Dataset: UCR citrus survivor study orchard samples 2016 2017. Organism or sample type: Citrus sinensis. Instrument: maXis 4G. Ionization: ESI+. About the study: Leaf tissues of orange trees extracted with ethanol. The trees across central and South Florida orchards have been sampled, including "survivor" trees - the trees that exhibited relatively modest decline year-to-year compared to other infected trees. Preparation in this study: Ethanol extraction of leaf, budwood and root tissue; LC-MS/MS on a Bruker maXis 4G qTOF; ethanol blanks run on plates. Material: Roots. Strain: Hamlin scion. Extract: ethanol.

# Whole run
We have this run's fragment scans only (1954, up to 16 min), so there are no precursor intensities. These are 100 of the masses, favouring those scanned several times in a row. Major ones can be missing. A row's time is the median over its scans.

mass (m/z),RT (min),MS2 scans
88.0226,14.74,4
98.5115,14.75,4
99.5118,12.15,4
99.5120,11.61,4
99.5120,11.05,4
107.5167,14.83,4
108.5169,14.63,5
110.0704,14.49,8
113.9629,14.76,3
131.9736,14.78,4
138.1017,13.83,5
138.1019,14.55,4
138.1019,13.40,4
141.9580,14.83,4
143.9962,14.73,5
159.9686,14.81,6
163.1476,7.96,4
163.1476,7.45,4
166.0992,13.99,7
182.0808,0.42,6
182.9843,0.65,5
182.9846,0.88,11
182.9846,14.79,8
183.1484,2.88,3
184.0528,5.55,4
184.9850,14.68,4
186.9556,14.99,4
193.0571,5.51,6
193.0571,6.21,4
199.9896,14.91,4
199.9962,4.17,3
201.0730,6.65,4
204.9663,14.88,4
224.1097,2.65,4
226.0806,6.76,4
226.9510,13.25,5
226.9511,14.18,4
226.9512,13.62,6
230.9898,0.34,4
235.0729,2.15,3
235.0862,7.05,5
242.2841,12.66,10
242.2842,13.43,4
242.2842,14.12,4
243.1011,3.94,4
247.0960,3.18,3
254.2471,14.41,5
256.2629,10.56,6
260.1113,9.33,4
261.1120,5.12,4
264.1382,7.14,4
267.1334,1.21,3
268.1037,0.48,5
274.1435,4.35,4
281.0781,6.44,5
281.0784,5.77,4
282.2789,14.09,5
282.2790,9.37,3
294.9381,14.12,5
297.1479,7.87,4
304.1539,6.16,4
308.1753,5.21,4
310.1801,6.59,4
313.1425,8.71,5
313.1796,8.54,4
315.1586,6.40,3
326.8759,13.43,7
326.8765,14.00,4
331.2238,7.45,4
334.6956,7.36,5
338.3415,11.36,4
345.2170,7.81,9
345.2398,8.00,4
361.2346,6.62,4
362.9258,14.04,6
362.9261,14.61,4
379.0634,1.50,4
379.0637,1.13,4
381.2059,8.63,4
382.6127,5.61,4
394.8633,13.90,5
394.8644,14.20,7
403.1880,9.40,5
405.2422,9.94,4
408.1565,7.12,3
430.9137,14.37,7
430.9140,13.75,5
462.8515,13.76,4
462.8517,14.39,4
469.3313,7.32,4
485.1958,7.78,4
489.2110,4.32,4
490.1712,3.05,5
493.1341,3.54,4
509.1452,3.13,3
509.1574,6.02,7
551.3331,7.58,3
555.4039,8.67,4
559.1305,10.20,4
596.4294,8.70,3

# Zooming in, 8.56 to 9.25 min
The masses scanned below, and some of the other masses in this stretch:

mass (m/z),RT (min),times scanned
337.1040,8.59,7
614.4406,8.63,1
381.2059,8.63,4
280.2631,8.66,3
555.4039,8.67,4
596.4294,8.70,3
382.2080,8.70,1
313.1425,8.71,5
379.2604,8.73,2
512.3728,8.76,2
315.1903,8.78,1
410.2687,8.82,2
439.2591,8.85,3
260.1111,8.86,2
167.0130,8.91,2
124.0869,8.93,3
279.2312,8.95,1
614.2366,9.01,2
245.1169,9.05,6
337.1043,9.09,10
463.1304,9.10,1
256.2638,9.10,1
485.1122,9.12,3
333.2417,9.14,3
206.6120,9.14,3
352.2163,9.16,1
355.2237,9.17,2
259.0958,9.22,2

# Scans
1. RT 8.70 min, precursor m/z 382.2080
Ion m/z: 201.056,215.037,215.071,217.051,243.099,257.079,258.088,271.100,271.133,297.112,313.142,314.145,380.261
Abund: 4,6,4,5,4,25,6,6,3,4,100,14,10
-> Best ion formula, uncertain: C24H29O4+. The selected precursor is its M+1 isotope peak. (p = 0.71)

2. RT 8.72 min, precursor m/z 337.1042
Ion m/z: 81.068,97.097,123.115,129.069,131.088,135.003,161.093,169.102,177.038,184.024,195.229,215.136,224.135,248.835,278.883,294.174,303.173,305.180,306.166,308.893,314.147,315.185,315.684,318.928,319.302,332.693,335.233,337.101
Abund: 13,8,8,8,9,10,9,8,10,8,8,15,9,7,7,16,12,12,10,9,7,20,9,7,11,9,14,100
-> Best ion formula, uncertain: C18H18NaO5+. A better scan would help confirm this.

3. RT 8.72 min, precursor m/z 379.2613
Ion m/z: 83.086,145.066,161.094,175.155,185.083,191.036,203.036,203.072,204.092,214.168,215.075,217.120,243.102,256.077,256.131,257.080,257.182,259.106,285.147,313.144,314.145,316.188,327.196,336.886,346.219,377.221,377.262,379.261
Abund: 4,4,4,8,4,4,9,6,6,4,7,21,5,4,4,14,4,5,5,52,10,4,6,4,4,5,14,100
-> Composition C24H36NaO2+; not identified further. This ion alone may not settle the call.

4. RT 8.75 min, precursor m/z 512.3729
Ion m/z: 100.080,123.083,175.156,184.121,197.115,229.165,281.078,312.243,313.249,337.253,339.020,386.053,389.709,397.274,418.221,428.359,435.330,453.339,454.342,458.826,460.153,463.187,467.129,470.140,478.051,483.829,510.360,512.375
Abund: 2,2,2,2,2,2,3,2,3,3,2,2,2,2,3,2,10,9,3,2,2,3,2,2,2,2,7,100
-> Best ion formula, uncertain: C32H50NO4+.

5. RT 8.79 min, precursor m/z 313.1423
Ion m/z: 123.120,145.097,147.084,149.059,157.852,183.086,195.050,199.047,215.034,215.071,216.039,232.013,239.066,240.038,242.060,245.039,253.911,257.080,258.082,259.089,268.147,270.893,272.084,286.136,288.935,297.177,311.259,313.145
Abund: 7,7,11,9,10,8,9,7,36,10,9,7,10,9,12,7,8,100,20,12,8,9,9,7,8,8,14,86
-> Ion C19H21O4+, likely [M+H]+ of C19H20O4; structure open. (p = 0.81).
Assigned peaks: m/z 149.059 C9H9O2+ | m/z 215.034 C12H7O4+ | m/z 215.071 C13H11O3+ | m/z 257.080 C15H13O4+ | m/z 313.145 C19H21O4+ (precursor)

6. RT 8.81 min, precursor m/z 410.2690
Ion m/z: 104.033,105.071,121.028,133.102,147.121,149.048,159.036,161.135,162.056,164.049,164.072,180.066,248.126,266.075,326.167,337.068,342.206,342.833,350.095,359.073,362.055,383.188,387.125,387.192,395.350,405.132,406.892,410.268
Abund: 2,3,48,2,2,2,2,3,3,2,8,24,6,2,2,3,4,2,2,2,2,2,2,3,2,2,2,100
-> Best ion formula, uncertain: C26H36NO3+. (p = 0.81).
Assigned peaks: m/z 104.033 C3H6NO3+ | m/z 105.071 C8H9+ | m/z 121.028 C7H5O2+ | m/z 164.072 C9H10NO2+ | m/z 180.066 C9H10NO3+ | m/z 248.126 C14H18NO3+ | m/z 342.206 C21H28NO3+ | m/z 410.268 C26H36NO3+ (precursor)

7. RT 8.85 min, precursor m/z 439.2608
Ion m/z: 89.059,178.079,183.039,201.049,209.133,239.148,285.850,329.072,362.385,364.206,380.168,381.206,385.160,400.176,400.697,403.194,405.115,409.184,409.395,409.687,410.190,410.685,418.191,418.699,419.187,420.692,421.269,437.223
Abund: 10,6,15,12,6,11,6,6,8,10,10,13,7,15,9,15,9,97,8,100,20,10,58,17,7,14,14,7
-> Low-mass fragments fit 89.059 C4H9O2+.

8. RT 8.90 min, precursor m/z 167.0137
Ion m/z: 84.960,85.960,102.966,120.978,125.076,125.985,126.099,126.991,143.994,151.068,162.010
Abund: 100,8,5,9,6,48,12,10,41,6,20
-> Likely inorganic or metal-containing ion. (p = 0.80)

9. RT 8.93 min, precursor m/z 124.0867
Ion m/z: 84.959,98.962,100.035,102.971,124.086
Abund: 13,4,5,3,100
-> Best ion formula, uncertain: C6H10N3+.

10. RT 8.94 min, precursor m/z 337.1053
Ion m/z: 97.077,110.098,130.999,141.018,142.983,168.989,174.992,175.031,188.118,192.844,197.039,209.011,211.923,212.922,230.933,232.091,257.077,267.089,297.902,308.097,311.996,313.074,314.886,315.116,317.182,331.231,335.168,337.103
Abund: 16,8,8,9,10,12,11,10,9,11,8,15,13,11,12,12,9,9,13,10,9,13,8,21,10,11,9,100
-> Low-mass fragments fit 110.098 C7H12N+, 97.077 C5H9N2+.

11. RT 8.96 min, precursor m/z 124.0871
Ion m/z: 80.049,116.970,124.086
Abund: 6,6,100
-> Ion C6H10N3+, likely [M+H]+ of C6H9N3; structure open. (p = 0.87).
Chance of each structure for C6H9N3 [M+H]+: benzene-1,3,5-triamine, Nc1cc(N)cc(N)c1 (0.14) | benzene-1,2,4-triamine, Nc1ccc(N)c(N)c1 (0.06) | benzene-1,2,3-triamine, Nc1cccc(N)c1N (0.03) | something else (0.77)
Assigned peaks: m/z 80.049 C5H6N+ | m/z 124.086 C6H10N3+ (precursor)

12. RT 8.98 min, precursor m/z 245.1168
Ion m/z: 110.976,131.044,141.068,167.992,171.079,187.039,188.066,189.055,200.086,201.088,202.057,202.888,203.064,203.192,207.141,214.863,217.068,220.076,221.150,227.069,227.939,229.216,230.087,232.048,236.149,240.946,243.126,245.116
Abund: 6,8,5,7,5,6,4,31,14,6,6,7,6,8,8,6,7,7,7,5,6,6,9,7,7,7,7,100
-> Best ion formula, uncertain: C15H17O3+.

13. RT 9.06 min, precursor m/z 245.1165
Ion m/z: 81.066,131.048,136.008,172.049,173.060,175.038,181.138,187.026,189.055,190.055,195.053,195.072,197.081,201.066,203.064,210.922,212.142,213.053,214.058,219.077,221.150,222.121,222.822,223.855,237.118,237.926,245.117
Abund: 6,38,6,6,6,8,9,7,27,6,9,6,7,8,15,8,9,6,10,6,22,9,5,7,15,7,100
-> [M+H]+ of C15H16O3; best candidate, uncertain: Osthole, COc1ccc2ccc(=O)oc2c1CC=C(C)C.

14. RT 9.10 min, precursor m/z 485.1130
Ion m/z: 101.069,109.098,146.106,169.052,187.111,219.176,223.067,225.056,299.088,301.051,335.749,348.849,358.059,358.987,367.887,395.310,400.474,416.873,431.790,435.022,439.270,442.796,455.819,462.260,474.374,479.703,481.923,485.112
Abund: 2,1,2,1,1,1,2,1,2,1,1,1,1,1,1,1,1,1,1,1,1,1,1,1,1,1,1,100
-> Composition C23H21F3N2NaO3S+; not identified further. This ion alone may not settle the call.

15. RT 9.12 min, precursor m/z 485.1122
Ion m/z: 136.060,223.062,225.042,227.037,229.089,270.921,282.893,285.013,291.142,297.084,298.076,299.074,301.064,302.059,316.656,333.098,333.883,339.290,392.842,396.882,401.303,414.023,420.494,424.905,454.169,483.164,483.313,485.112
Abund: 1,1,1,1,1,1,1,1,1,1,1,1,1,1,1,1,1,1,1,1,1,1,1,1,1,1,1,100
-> Composition C23H21F3N2NaO3S+; not identified further. This ion alone may not settle the call.

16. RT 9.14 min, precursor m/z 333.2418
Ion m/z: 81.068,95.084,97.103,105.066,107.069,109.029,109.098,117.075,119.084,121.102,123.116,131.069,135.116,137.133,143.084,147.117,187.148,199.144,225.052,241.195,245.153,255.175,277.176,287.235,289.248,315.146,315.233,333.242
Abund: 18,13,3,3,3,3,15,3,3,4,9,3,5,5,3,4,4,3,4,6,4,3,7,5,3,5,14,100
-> Composition C21H33O3+; not identified further.

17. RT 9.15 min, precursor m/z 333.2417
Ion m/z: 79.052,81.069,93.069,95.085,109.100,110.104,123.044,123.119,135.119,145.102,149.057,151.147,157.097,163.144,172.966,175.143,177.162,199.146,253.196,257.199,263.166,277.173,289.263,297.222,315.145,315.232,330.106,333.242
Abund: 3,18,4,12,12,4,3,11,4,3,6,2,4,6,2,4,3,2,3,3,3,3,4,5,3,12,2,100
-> Composition C21H33O3+; not identified further.

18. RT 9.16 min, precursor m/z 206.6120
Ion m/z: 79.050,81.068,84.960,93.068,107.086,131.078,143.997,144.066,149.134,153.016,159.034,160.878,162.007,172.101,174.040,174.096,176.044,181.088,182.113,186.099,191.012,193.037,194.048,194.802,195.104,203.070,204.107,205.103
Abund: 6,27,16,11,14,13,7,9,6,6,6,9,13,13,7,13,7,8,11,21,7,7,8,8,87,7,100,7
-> Unassigned.

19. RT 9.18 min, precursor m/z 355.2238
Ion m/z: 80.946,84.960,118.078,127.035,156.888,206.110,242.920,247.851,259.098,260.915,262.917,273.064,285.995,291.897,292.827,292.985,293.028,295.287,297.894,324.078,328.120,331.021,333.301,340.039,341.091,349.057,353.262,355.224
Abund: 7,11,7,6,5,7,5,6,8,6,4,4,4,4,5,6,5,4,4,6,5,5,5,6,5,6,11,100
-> Best ion formula, uncertain: C21H32NaO3+. This ion alone may not settle the call.

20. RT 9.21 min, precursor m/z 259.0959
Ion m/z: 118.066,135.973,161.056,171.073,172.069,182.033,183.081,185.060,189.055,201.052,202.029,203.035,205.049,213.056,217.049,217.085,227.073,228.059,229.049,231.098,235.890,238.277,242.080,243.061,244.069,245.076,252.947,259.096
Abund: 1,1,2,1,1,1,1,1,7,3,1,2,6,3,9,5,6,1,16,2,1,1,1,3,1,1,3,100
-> Ion C15H15O4+, likely [M+H]+ of C15H14O4; structure open. (p = 0.86).
Chance of each structure for C15H14O4 [M+H]+: Xanthoxyletin, COc1c2c(cc3oc(=O)ccc13)OC(C)(C)C=C2 (0.24) | 5-Methoxyseselin, COc1cc2c(c3oc(=O)ccc13)C=CC(C)(C)O2 (0.07) | something else (0.69)
Assigned peaks: m/z 183.081 C13H11O+ | m/z 185.060 C12H9O2+ | m/z 189.055 C11H9O3+ | m/z 203.035 C11H7O4+ | m/z 205.049 C11H9O4+ | m/z 213.056 C13H9O3+ | m/z 217.049 C12H9O4+ | m/z 217.085 C13H13O3+ | m/z 229.049 C13H9O4+ | m/z 259.096 C15H15O4+ (precursor)

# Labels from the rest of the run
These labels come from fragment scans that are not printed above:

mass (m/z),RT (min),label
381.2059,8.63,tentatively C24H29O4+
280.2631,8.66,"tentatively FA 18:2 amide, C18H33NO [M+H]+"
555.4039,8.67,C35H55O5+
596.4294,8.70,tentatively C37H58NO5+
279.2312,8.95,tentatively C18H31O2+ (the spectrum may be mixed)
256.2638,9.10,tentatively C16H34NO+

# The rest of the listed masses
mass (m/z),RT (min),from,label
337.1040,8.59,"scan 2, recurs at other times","tentatively C18H18NaO5+ (perhaps background, or a peak's tail)"
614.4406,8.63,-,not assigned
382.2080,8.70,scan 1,perhaps an isotope peak of C24H29O4+
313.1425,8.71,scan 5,probably C19H20O4 [M+H]+
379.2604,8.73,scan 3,probably C24H36NaO2+
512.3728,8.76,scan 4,tentatively C32H50NO4+
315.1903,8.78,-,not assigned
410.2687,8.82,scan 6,tentatively C26H36NO3+
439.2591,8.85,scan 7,not assigned
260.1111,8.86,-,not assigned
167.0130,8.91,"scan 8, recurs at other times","probably an inorganic or metal-containing ion (perhaps background, or a peak's tail)"
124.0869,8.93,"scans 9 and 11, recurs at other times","probably C6H9N3 [M+H]+ (perhaps background, or a peak's tail)"
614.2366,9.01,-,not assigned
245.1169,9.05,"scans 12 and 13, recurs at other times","tentatively Osthole, C15H16O3 [M+H]+ (perhaps background, or a peak's tail)"
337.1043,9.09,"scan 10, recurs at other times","not assigned (perhaps background, or a peak's tail)"
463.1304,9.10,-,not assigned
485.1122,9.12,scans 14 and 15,probably C23H21F3N2NaO3S+
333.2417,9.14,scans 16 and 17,probably C21H33O3+
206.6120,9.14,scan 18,not assigned
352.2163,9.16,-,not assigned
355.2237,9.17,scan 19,tentatively C21H32NaO3+
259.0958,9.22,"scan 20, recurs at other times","probably C15H14O4 [M+H]+ (perhaps background, or a peak's tail)"